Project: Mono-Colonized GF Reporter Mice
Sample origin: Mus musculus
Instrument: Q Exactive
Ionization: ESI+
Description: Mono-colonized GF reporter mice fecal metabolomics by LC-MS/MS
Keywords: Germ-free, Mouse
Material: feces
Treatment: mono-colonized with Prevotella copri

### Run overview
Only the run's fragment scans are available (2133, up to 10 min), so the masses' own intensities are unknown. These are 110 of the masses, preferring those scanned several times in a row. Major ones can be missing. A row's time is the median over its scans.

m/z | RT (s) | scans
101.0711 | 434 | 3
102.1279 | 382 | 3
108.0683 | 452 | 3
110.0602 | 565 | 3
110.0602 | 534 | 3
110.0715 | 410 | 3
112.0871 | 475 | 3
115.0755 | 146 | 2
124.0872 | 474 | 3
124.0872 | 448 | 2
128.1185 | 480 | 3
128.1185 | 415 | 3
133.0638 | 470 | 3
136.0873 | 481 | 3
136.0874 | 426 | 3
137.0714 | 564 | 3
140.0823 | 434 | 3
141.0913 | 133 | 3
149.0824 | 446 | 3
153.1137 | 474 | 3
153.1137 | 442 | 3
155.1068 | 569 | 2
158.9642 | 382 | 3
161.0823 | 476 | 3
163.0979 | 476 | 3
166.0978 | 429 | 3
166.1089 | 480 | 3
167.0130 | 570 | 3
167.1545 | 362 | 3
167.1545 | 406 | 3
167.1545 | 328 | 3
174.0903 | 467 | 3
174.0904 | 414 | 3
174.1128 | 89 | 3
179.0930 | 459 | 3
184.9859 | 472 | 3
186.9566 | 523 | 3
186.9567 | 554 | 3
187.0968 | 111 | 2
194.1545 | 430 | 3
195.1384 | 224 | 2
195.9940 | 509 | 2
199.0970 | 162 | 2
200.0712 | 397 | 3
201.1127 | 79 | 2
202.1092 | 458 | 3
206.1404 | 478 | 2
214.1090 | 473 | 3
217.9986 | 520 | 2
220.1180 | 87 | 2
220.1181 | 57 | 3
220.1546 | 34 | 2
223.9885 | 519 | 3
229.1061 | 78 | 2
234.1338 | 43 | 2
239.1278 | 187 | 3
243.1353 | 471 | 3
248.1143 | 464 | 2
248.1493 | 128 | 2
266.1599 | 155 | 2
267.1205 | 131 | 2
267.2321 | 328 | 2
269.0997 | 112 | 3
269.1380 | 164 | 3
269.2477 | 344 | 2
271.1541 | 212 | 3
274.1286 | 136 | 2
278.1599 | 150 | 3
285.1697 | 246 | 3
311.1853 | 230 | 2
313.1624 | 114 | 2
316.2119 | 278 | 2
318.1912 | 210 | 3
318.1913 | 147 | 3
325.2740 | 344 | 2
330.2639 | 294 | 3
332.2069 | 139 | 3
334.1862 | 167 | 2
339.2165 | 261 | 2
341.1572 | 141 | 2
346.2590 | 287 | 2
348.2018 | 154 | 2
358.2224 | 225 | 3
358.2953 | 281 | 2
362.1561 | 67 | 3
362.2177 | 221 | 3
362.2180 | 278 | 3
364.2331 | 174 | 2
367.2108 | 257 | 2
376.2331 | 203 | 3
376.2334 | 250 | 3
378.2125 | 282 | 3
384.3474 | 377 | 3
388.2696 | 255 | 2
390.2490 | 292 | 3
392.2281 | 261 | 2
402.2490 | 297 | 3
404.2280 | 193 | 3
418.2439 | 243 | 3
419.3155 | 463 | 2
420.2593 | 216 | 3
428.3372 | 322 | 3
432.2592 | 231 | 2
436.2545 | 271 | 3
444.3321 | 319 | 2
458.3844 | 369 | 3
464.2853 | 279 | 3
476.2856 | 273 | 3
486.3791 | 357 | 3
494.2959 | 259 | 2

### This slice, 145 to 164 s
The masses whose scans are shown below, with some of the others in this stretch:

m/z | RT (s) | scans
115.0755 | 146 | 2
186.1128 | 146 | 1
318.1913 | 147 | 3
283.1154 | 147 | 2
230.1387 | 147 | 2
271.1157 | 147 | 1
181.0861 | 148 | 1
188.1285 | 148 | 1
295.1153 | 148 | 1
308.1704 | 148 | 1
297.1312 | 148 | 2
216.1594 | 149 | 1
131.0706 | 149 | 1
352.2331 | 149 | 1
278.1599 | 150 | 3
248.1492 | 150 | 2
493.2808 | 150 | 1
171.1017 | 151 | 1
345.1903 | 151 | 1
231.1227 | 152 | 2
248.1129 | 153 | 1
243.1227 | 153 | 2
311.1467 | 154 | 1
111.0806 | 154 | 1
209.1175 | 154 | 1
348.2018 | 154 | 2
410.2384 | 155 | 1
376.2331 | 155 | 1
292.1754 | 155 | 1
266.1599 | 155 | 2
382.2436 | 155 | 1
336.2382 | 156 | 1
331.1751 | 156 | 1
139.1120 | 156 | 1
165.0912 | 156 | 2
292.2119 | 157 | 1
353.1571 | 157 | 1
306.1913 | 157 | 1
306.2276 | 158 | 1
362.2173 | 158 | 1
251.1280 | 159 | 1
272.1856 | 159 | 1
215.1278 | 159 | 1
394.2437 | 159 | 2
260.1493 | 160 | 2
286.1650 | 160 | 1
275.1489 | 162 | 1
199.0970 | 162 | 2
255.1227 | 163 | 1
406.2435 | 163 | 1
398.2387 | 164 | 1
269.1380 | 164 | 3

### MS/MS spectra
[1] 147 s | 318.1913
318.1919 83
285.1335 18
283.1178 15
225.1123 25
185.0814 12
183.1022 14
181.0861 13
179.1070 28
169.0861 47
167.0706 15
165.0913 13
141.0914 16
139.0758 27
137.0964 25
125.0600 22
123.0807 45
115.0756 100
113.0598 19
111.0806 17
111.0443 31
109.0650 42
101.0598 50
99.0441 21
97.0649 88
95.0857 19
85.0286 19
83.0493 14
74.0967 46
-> Tentative composition C15H28NO6+.
Peak assignments: 318.1919 = precursor; 225.1123 = C12H17O4+; 185.0814 = C9H13O4+; 183.1022 = C10H15O3+; 169.0861 = C9H13O3+; 167.0706 = C9H11O3+; 165.0913 = C10H13O2+; 141.0914 = C8H13O2+; 139.0758 = C8H11O2+; 125.0600 = C7H9O2+; 115.0756 = C6H11O2+; 113.0598 = C6H9O2+; 111.0806 = C7H11O+; 111.0443 = C6H7O2+; 109.0650 = C7H9O+; 101.0598 = C5H9O2+; 99.0441 = C5H7O2+; 97.0649 = C6H9O+; 95.0857 = C7H11+; 85.0286 = C4H5O2+; 83.0493 = C5H7O+

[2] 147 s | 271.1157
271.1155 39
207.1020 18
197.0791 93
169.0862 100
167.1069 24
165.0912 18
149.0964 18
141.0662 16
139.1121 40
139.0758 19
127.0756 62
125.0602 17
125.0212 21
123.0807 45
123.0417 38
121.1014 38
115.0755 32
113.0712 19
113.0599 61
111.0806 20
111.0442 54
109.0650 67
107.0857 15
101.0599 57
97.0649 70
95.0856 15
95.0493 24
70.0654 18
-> Small ions: 141.0662 C6H9N2O2+, 139.1121 C9H15O+, 127.0756 C7H11O2+, 115.0755 C6H11O2+, 113.0712 C5H9N2O+, 113.0599 C6H9O2+, 111.0806 C7H11O+, 109.0650 C7H9O+, 107.0857 C8H11+, 101.0599 C5H9O2+, 97.0649 C6H9O+, 95.0856 C7H11+, 95.0493 C6H7O+, 70.0654 C4H8N+. No confident formula. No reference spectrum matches.

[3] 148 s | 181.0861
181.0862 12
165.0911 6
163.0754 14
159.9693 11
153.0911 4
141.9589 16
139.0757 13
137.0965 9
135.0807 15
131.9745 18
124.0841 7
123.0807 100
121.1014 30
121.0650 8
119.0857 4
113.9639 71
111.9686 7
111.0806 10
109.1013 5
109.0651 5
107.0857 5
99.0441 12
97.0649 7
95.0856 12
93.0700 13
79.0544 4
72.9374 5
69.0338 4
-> Tentative composition C10H13O3+.
Peak assignments: 181.0862 = precursor; 163.0754 = C10H11O2+; 153.0911 = C9H13O2+; 139.0757 = C8H11O2+; 135.0807 = C9H11O+; 121.0650 = C8H9O+; 111.0806 = C7H11O+; 109.1013 = C8H13+; 109.0651 = C7H9O+; 107.0857 = C8H11+; 99.0441 = C5H7O2+; 97.0649 = C6H9O+; 95.0856 = C7H11+; 93.0700 = C7H9+; 79.0544 = C6H7+

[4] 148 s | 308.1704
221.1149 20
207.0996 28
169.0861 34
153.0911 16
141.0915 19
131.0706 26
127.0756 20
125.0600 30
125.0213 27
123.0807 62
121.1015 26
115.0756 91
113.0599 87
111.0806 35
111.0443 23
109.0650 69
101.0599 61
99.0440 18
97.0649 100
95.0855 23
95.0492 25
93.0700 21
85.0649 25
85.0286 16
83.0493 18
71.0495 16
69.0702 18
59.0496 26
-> Tentative composition C13H26NO7+.
Peak assignments: 169.0861 = C9H13O3+; 153.0911 = C9H13O2+; 141.0915 = C8H13O2+; 131.0706 = C6H11O3+; 127.0756 = C7H11O2+; 125.0600 = C7H9O2+; 115.0756 = C6H11O2+; 113.0599 = C6H9O2+; 111.0806 = C7H11O+; 111.0443 = C6H7O2+; 109.0650 = C7H9O+; 101.0599 = C5H9O2+; 99.0440 = C5H7O2+; 97.0649 = C6H9O+; 95.0855 = C7H11+; 95.0492 = C6H7O+; 93.0700 = C7H9+; 85.0649 = C5H9O+; 85.0286 = C4H5O2+; 83.0493 = C5H7O+; 71.0495 = C4H7O+; 69.0702 = C5H9+; 59.0496 = C3H7O+

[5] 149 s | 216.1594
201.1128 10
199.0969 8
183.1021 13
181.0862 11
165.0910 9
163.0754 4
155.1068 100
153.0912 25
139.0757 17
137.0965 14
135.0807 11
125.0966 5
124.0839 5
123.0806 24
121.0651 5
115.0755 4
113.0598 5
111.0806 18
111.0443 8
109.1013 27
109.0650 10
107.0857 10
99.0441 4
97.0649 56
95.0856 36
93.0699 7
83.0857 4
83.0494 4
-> C11H22NO3+; most likely C11H18O3 as [M+NH4]+. No structure assigned.
Peak assignments: 155.1068 = C9H15O2+; 153.0912 = C9H13O2+; 139.0757 = C8H11O2+; 135.0807 = C9H11O+; 125.0966 = C8H13O+; 121.0651 = C8H9O+; 115.0755 = C6H11O2+; 113.0598 = C6H9O2+; 111.0806 = C7H11O+; 111.0443 = C6H7O2+; 109.1013 = C8H13+; 109.0650 = C7H9O+; 107.0857 = C8H11+; 99.0441 = C5H7O2+; 97.0649 = C6H9O+; 95.0856 = C7H11+; 93.0699 = C7H9+; 83.0857 = C6H11+

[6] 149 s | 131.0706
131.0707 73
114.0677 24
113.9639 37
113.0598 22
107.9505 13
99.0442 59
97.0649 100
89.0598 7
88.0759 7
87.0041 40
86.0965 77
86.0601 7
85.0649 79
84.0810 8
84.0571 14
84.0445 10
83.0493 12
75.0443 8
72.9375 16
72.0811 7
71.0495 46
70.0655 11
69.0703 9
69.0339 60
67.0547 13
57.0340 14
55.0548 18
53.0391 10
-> Mass differences fit H2O to 113.0598, CH4O to 99.0442, CH2O2 to 85.0649, C2H4O2 to 71.0495. Small ions: 113.0598 C6H9O2+, 99.0442 C5H7O2+, 97.0649 C6H9O+, 89.0598 C4H9O2+, 86.0601 C4H8NO+, 85.0649 C5H9O+, 84.0445 C4H6NO+, 83.0493 C5H7O+, 75.0443 C3H7O2+, 71.0495 C4H7O+, 70.0655 C4H8N+, 69.0703 C5H9+, 69.0339 C4H5O+, 67.0547 C5H7+, 57.0340 C3H5O+, 55.0548 C4H7+, 53.0391 C4H5+. No confident formula. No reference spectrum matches.

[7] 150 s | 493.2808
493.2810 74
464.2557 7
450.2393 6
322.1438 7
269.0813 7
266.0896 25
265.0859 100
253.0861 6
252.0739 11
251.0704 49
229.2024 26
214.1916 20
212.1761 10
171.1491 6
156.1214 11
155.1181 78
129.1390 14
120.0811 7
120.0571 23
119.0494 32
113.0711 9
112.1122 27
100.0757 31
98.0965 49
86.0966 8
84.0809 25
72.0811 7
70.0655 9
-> [M+H]+ of C28H36N4O4; a weak lead is O=C1C2c3cc(ccc3OC2c2ccc(O)cc2)C2CC(O)=NCCCN1CCCCNCCCN2 or something close to it.
Peak assignments: 493.2810 = precursor; 464.2557 = C27H34N3O4+; 450.2393 = C26H32N3O4+; 322.1438 = C20H20NO3+; 265.0859 = C17H13O3+; 253.0861 = C16H13O3+; 251.0704 = C16H11O3+; 229.2024 = C11H25N4O+; 214.1916 = C11H24N3O+; 212.1761 = C11H22N3O+; 171.1491 = C9H19N2O+; 155.1181 = C8H15N2O+; 129.1390 = C7H17N2+; 120.0811 = C8H10N+; 120.0571 = C8H8O+•; 119.0494 = C8H7O+; 113.0711 = C5H9N2O+; 112.1122 = C7H14N+; 100.0757 = C5H10NO+; 98.0965 = C6H12N+; 86.0966 = C5H12N+; 84.0809 = C5H10N+; 72.0811 = C4H10N+; 70.0655 = C4H8N+
Possible structures for C28H36N4O4 [M+H]+ (probability): O=C1C2c3cc(ccc3OC2c2ccc(O)cc2)C2CC(O)=NCCCN1CCCCNCCCN2, p=0.35; O=C1CC2NCCCNCCCCN(CCCN1)C(=O)C=Cc1ccc(O)c(c1)Oc1ccc2cc1, p=0.12; O=C1CC2NCCCNCCCCN(CCCN1)C(=O)C1c3c(cccc32)OC1c1ccc(O)cc1, p=0.11; O=C1CC2NCCCCNCCCN(CCCN1)C(=O)C1c3cc2ccc3OC1c1ccc(O)cc1, p=0.06; something else, p=0.36

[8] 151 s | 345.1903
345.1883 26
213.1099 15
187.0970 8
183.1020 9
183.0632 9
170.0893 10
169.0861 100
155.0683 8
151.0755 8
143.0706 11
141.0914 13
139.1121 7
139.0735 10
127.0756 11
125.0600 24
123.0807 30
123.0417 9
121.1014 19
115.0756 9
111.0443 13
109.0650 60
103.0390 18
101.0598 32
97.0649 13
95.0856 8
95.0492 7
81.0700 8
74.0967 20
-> C17H29O7+; most likely C17H28O7 as [M+H]+. No structure assigned. This scan alone may not settle the call.
Peak assignments: 345.1883 = precursor; 187.0970 = C9H15O4+; 183.1020 = C10H15O3+; 169.0861 = C9H13O3+; 151.0755 = C9H11O2+; 143.0706 = C7H11O3+; 141.0914 = C8H13O2+; 139.1121 = C9H15O+; 127.0756 = C7H11O2+; 125.0600 = C7H9O2+; 115.0756 = C6H11O2+; 111.0443 = C6H7O2+; 109.0650 = C7H9O+; 103.0390 = C4H7O3+; 101.0598 = C5H9O2+; 97.0649 = C6H9O+; 95.0856 = C7H11+; 95.0492 = C6H7O+; 81.0700 = C6H9+

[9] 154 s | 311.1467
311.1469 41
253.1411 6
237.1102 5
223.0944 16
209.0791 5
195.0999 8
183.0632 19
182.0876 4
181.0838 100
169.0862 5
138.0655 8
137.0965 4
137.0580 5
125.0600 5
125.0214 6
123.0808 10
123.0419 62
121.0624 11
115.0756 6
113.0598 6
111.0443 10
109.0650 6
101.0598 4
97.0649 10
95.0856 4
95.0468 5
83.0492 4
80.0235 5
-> Tentative composition C14H24NaO6+.
Peak assignments: 311.1469 = precursor; 253.1411 = C12H22NaO4+; 237.1102 = C11H18NaO4+; 223.0944 = C10H16NaO4+; 209.0791 = C9H14NaO4+; 195.0999 = C9H16NaO3+; 183.0632 = C7H12NaO4+; 181.0838 = C8H14NaO3+; 169.0862 = C9H13O3+; 137.0580 = C6H10NaO2+; 125.0600 = C7H9O2+; 125.0214 = C4H6NaO3+; 123.0419 = C5H8NaO2+; 121.0624 = C6H10NaO+; 115.0756 = C6H11O2+; 113.0598 = C6H9O2+; 111.0443 = C6H7O2+; 109.0650 = C7H9O+; 97.0649 = C6H9O+; 95.0856 = C7H11+; 95.0468 = C4H8NaO+

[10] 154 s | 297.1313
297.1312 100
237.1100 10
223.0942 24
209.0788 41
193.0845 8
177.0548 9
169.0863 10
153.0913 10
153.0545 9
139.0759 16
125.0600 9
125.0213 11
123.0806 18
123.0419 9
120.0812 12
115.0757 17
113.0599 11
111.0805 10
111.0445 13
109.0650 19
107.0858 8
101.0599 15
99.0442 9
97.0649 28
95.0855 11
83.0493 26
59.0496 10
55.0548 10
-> Mass differences fit C2H4O2 to 237.1100. Small ions: 125.0600 C7H9O2+, 120.0812 C8H10N+, 115.0757 C6H11O2+, 113.0599 C6H9O2+, 111.0805 C7H11O+, 111.0445 C6H7O2+, 109.0650 C7H9O+, 107.0858 C8H11+, 101.0599 C5H9O2+, 99.0442 C5H7O2+, 97.0649 C6H9O+, 95.0855 C7H11+, 83.0493 C5H7O+, 59.0496 C3H7O+, 55.0548 C4H7+. No confident formula. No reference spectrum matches.

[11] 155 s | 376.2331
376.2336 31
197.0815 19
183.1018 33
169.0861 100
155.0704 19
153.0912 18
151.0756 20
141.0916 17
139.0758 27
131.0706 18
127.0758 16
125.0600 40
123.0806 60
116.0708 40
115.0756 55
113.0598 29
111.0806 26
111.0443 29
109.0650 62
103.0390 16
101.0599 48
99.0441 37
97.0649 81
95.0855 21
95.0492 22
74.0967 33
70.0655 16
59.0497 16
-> Tentative composition C18H34NO7+.
Peak assignments: 376.2336 = precursor; 197.0815 = C10H13O4+; 183.1018 = C10H15O3+; 169.0861 = C9H13O3+; 155.0704 = C8H11O3+; 153.0912 = C9H13O2+; 151.0756 = C9H11O2+; 141.0916 = C8H13O2+; 139.0758 = C8H11O2+; 131.0706 = C6H11O3+; 127.0758 = C7H11O2+; 125.0600 = C7H9O2+; 116.0708 = C5H10NO2+; 115.0756 = C6H11O2+; 113.0598 = C6H9O2+; 111.0806 = C7H11O+; 111.0443 = C6H7O2+; 109.0650 = C7H9O+; 103.0390 = C4H7O3+; 101.0599 = C5H9O2+; 99.0441 = C5H7O2+; 97.0649 = C6H9O+; 95.0855 = C7H11+; 95.0492 = C6H7O+; 74.0967 = C4H12N+; 70.0655 = C4H8N+; 59.0497 = C3H7O+

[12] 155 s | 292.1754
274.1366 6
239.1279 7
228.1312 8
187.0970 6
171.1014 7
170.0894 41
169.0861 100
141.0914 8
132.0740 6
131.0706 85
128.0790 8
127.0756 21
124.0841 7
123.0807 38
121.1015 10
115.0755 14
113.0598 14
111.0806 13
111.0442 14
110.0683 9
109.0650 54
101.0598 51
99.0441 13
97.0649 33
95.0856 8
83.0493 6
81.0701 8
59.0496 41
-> C13H26NO6+; most likely C13H22O6 as [M+NH4]+. No structure assigned.
Peak assignments: 239.1279 = C13H19O4+; 187.0970 = C9H15O4+; 171.1014 = C9H15O3+; 141.0914 = C8H13O2+; 131.0706 = C6H11O3+; 127.0756 = C7H11O2+; 115.0755 = C6H11O2+; 113.0598 = C6H9O2+; 111.0806 = C7H11O+; 111.0442 = C6H7O2+; 109.0650 = C7H9O+; 101.0598 = C5H9O2+; 99.0441 = C5H7O2+; 97.0649 = C6H9O+; 95.0856 = C7H11+; 83.0493 = C5H7O+; 81.0701 = C6H9+; 59.0496 = C3H7O+

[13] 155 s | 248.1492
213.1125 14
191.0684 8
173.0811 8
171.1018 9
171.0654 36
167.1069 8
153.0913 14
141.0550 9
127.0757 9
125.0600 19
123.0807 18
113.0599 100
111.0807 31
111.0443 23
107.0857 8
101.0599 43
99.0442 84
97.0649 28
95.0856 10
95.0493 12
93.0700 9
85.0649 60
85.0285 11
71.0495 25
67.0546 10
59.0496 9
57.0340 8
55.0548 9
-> C11H22NO5+; most likely C11H18O5 as [M+NH4]+. No structure assigned. This scan alone may not settle the call.
Peak assignments: 213.1125 = C11H17O4+; 173.0811 = C8H13O4+; 171.1018 = C9H15O3+; 171.0654 = C8H11O4+; 167.1069 = C10H15O2+; 153.0913 = C9H13O2+; 127.0757 = C7H11O2+; 125.0600 = C7H9O2+; 113.0599 = C6H9O2+; 111.0807 = C7H11O+; 111.0443 = C6H7O2+; 107.0857 = C8H11+; 101.0599 = C5H9O2+; 99.0442 = C5H7O2+; 97.0649 = C6H9O+; 95.0856 = C7H11+; 95.0493 = C6H7O+; 93.0700 = C7H9+; 85.0649 = C5H9O+; 85.0285 = C4H5O2+; 71.0495 = C4H7O+; 67.0546 = C5H7+; 59.0496 = C3H7O+; 57.0340 = C3H5O+; 55.0548 = C4H7+

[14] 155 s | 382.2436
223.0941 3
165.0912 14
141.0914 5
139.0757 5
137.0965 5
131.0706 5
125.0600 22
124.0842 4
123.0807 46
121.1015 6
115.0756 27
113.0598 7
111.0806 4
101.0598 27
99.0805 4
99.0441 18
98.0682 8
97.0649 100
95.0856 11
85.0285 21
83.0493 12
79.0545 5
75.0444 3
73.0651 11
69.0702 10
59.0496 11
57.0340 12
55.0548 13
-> C17H36NO8+; most likely C17H32O8 as [M+NH4]+. No structure assigned.
Peak assignments: 165.0912 = C10H13O2+; 141.0914 = C8H13O2+; 139.0757 = C8H11O2+; 131.0706 = C6H11O3+; 125.0600 = C7H9O2+; 115.0756 = C6H11O2+; 113.0598 = C6H9O2+; 101.0598 = C5H9O2+; 99.0441 = C5H7O2+; 97.0649 = C6H9O+; 95.0856 = C7H11+; 85.0285 = C4H5O2+; 83.0493 = C5H7O+; 79.0545 = C6H7+; 73.0651 = C4H9O+; 69.0702 = C5H9+; 59.0496 = C3H7O+; 57.0340 = C3H5O+; 55.0548 = C4H7+

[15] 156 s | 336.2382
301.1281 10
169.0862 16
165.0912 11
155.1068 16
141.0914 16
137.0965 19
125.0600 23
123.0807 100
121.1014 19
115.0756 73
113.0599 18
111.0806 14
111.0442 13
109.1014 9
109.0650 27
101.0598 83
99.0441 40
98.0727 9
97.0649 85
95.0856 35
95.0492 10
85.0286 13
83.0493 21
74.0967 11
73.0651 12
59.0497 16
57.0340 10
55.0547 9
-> C16H34NO6+; most likely C16H30O6 as [M+NH4]+. No structure assigned.
Peak assignments: 169.0862 = C9H13O3+; 165.0912 = C10H13O2+; 155.1068 = C9H15O2+; 141.0914 = C8H13O2+; 125.0600 = C7H9O2+; 115.0756 = C6H11O2+; 113.0599 = C6H9O2+; 111.0806 = C7H11O+; 111.0442 = C6H7O2+; 109.1014 = C8H13+; 109.0650 = C7H9O+; 101.0598 = C5H9O2+; 99.0441 = C5H7O2+; 97.0649 = C6H9O+; 95.0856 = C7H11+; 95.0492 = C6H7O+; 85.0286 = C4H5O2+; 83.0493 = C5H7O+; 73.0651 = C4H9O+; 59.0497 = C3H7O+; 57.0340 = C3H5O+; 55.0547 = C4H7+

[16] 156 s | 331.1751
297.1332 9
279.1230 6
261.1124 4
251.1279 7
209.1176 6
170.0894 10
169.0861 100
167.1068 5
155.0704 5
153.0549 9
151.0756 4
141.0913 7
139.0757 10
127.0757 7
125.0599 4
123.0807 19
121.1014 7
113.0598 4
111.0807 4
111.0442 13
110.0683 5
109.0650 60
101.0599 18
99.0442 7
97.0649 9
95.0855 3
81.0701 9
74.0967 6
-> Tentative composition C16H27O7+.
Peak assignments: 297.1332 = C15H21O6+; 279.1230 = C15H19O5+; 251.1279 = C14H19O4+; 209.1176 = C12H17O3+; 169.0861 = C9H13O3+; 167.1068 = C10H15O2+; 155.0704 = C8H11O3+; 153.0549 = C8H9O3+; 151.0756 = C9H11O2+; 141.0913 = C8H13O2+; 139.0757 = C8H11O2+; 127.0757 = C7H11O2+; 125.0599 = C7H9O2+; 113.0598 = C6H9O2+; 111.0442 = C6H7O2+; 109.0650 = C7H9O+; 101.0599 = C5H9O2+; 99.0442 = C5H7O2+; 97.0649 = C6H9O+; 81.0701 = C6H9+

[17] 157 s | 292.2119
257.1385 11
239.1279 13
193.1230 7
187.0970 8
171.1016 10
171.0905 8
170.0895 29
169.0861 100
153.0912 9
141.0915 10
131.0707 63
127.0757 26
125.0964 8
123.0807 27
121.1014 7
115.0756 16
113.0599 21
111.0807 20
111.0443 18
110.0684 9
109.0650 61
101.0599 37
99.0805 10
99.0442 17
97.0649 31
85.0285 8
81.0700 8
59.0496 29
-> Tentative composition C14H30NO5+. Another ion of the same compound would help confirm this.
Peak assignments: 193.1230 = C12H17O2+; 153.0912 = C9H13O2+; 141.0915 = C8H13O2+; 131.0707 = C6H11O3+; 127.0757 = C7H11O2+; 125.0964 = C8H13O+; 115.0756 = C6H11O2+; 113.0599 = C6H9O2+; 111.0807 = C7H11O+; 111.0443 = C6H7O2+; 109.0650 = C7H9O+; 101.0599 = C5H9O2+; 99.0805 = C6H11O+; 99.0442 = C5H7O2+; 97.0649 = C6H9O+; 85.0285 = C4H5O2+; 81.0700 = C6H9+; 59.0496 = C3H7O+

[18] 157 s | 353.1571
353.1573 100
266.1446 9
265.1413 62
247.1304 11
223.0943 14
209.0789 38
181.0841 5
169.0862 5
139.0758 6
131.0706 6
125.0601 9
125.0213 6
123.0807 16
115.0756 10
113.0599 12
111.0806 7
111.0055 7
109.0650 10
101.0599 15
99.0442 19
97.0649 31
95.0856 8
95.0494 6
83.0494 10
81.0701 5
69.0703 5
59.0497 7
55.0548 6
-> Tentative composition C16H26NaO7+.
Peak assignments: 353.1573 = precursor; 265.1413 = C13H22NaO4+; 247.1304 = C13H20NaO3+; 223.0943 = C10H16NaO4+; 209.0789 = C9H14NaO4+; 181.0841 = C8H14NaO3+; 169.0862 = C9H13O3+; 139.0758 = C8H11O2+; 131.0706 = C6H11O3+; 125.0601 = C7H9O2+; 125.0213 = C4H6NaO3+; 115.0756 = C6H11O2+; 113.0599 = C6H9O2+; 111.0806 = C7H11O+; 111.0055 = C3H4NaO3+; 109.0650 = C7H9O+; 101.0599 = C5H9O2+; 99.0442 = C5H7O2+; 97.0649 = C6H9O+; 95.0856 = C7H11+; 95.0494 = C6H7O+; 83.0494 = C5H7O+; 81.0701 = C6H9+; 69.0703 = C5H9+; 59.0497 = C3H7O+; 55.0548 = C4H7+

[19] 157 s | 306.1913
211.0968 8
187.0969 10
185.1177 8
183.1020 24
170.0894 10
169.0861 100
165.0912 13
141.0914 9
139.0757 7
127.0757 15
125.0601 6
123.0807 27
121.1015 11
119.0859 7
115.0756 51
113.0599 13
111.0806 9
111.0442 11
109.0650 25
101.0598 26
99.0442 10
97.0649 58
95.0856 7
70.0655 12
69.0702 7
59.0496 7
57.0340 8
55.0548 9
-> Tentative composition C14H28NO6+. Another ion of the same compound would help confirm this.
Peak assignments: 211.0968 = C11H15O4+; 187.0969 = C9H15O4+; 185.1177 = C10H17O3+; 165.0912 = C10H13O2+; 141.0914 = C8H13O2+; 139.0757 = C8H11O2+; 127.0757 = C7H11O2+; 125.0601 = C7H9O2+; 119.0859 = C9H11+; 115.0756 = C6H11O2+; 113.0599 = C6H9O2+; 111.0806 = C7H11O+; 111.0442 = C6H7O2+; 109.0650 = C7H9O+; 101.0598 = C5H9O2+; 99.0442 = C5H7O2+; 97.0649 = C6H9O+; 95.0856 = C7H11+; 70.0655 = C4H8N+; 69.0702 = C5H9+; 59.0496 = C3H7O+; 57.0340 = C3H5O+; 55.0548 = C4H7+

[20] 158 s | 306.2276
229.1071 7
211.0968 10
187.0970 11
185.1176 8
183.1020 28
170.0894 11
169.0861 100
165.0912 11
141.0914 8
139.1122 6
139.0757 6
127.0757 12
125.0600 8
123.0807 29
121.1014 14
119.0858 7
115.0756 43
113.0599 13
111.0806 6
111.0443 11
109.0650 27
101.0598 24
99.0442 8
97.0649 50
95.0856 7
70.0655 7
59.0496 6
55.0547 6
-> Tentative composition C15H32NO5+. Another ion of the same compound would help confirm this.
Peak assignments: 165.0912 = C10H13O2+; 141.0914 = C8H13O2+; 139.1122 = C9H15O+; 139.0757 = C8H11O2+; 127.0757 = C7H11O2+; 125.0600 = C7H9O2+; 119.0858 = C9H11+; 115.0756 = C6H11O2+; 113.0599 = C6H9O2+; 111.0806 = C7H11O+; 111.0443 = C6H7O2+; 109.0650 = C7H9O+; 101.0598 = C5H9O2+; 99.0442 = C5H7O2+; 97.0649 = C6H9O+; 95.0856 = C7H11+; 59.0496 = C3H7O+; 55.0547 = C4H7+

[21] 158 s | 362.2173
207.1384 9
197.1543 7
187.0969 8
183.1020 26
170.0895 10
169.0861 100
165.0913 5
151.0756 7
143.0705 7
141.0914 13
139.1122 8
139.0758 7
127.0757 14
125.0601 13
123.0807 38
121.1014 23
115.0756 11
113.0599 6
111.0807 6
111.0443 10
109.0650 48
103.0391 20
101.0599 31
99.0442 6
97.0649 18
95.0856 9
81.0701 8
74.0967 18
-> C17H32NO7+; most likely C17H28O7 as [M+NH4]+. No structure assigned.
Peak assignments: 197.1543 = C12H21O2+; 187.0969 = C9H15O4+; 183.1020 = C10H15O3+; 169.0861 = C9H13O3+; 165.0913 = C10H13O2+; 151.0756 = C9H11O2+; 143.0705 = C7H11O3+; 141.0914 = C8H13O2+; 139.1122 = C9H15O+; 139.0758 = C8H11O2+; 127.0757 = C7H11O2+; 125.0601 = C7H9O2+; 115.0756 = C6H11O2+; 113.0599 = C6H9O2+; 111.0807 = C7H11O+; 111.0443 = C6H7O2+; 109.0650 = C7H9O+; 103.0391 = C4H7O3+; 101.0599 = C5H9O2+; 99.0442 = C5H7O2+; 97.0649 = C6H9O+; 95.0856 = C7H11+; 81.0701 = C6H9+

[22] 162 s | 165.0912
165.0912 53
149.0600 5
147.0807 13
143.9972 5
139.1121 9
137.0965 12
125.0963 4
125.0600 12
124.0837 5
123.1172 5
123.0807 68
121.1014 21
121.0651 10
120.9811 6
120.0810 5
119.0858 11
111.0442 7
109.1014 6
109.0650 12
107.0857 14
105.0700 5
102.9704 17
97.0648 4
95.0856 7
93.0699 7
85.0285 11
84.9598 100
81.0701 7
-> Ion formula C10H13O2+; adduct and structure open.
Peak assignments: 165.0912 = precursor; 149.0600 = C9H9O2+; 147.0807 = C10H11O+; 125.0600 = C7H9O2+; 121.0651 = C8H9O+; 119.0858 = C9H11+; 111.0442 = C6H7O2+; 109.1014 = C8H13+; 109.0650 = C7H9O+; 107.0857 = C8H11+; 105.0700 = C8H9+; 97.0648 = C6H9O+; 95.0856 = C7H11+; 93.0699 = C7H9+; 85.0285 = C4H5O2+; 81.0701 = C6H9+

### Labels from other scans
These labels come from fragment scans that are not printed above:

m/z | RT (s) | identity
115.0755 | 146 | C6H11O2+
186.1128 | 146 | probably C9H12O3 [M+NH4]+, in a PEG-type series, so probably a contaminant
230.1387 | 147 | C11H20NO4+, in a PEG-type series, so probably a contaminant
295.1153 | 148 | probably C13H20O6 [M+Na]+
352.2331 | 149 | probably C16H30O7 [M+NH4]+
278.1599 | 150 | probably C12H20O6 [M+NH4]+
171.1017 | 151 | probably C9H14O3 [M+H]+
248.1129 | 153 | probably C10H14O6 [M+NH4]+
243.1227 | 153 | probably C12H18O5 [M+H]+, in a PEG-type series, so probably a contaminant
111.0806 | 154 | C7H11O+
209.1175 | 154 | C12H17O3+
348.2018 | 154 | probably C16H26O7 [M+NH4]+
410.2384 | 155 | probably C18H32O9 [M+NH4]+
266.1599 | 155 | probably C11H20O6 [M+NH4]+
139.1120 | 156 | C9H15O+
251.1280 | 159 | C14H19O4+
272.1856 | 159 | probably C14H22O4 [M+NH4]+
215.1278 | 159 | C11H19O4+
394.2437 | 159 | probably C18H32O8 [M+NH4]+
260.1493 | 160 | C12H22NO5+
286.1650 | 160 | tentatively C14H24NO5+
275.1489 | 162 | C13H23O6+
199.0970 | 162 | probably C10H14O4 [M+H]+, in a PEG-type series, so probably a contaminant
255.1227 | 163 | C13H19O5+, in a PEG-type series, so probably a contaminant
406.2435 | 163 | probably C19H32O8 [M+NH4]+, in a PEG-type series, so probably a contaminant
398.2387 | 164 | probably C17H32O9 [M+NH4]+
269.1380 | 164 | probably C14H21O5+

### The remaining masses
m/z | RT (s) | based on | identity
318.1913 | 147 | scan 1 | tentatively C15H28NO6+, in a PEG-type series, so probably a contaminant
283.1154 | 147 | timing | probably [M+Na]+ of the molecule that gives 278.1599 (C12H20O6)
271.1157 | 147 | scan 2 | unknown
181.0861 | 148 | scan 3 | tentatively C10H13O3+
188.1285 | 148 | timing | probably [M+NH4]+ of the molecule that gives 171.1017 (C9H14O3)
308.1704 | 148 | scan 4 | tentatively C13H26NO7+
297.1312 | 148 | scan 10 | unknown
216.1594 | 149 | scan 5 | probably C11H18O3 [M+NH4]+
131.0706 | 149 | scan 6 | unknown
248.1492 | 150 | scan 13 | probably C11H18O5 [M+NH4]+
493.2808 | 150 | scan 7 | tentatively O=C1C2c3cc(ccc3OC2c2ccc(O)cc2)C2CC(O)=NCCCN1CCCCNCCCN2 or an isomer, C28H36N4O4 [M+H]+
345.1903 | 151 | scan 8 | probably C17H28O7 [M+H]+
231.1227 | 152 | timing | probably [M+H]+ of the molecule that gives 248.1492 (C11H18O5)
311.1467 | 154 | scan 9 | tentatively C14H24NaO6+
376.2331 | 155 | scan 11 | tentatively C18H34NO7+
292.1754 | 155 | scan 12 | probably C13H22O6 [M+NH4]+
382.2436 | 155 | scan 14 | probably C17H32O8 [M+NH4]+
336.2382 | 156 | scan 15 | probably C16H30O6 [M+NH4]+
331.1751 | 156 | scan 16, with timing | probably [M+H]+ of the molecule that gives 348.2018 (C16H26O7)
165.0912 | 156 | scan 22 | C10H13O2+
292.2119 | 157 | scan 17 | tentatively C14H30NO5+
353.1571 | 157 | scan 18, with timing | probably [M+Na]+ of the molecule that gives 348.2018 (C16H26O7)
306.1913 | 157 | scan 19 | tentatively C14H28NO6+
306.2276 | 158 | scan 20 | tentatively C15H32NO5+
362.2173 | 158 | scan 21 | probably C17H28O7 [M+NH4]+, in a PEG-type series, so probably a contaminant

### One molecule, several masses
- At 150 s, 2 masses probably come from one molecule, C12H20O6: 278.1599 [M+NH4]+ and 283.1154 [M+Na]+.
- At 150 s, 2 masses probably come from one molecule, C11H18O5: 248.1492 [M+NH4]+ and 231.1227 [M+H]+.
- At 151 s, 2 masses probably come from one molecule, C9H14O3: 171.1017 [M+H]+ and 188.1285 [M+NH4]+.
- At 154 s, 3 masses probably come from one molecule, C16H26O7: 348.2018 [M+NH4]+, 331.1751 [M+H]+ and 353.1571 [M+Na]+.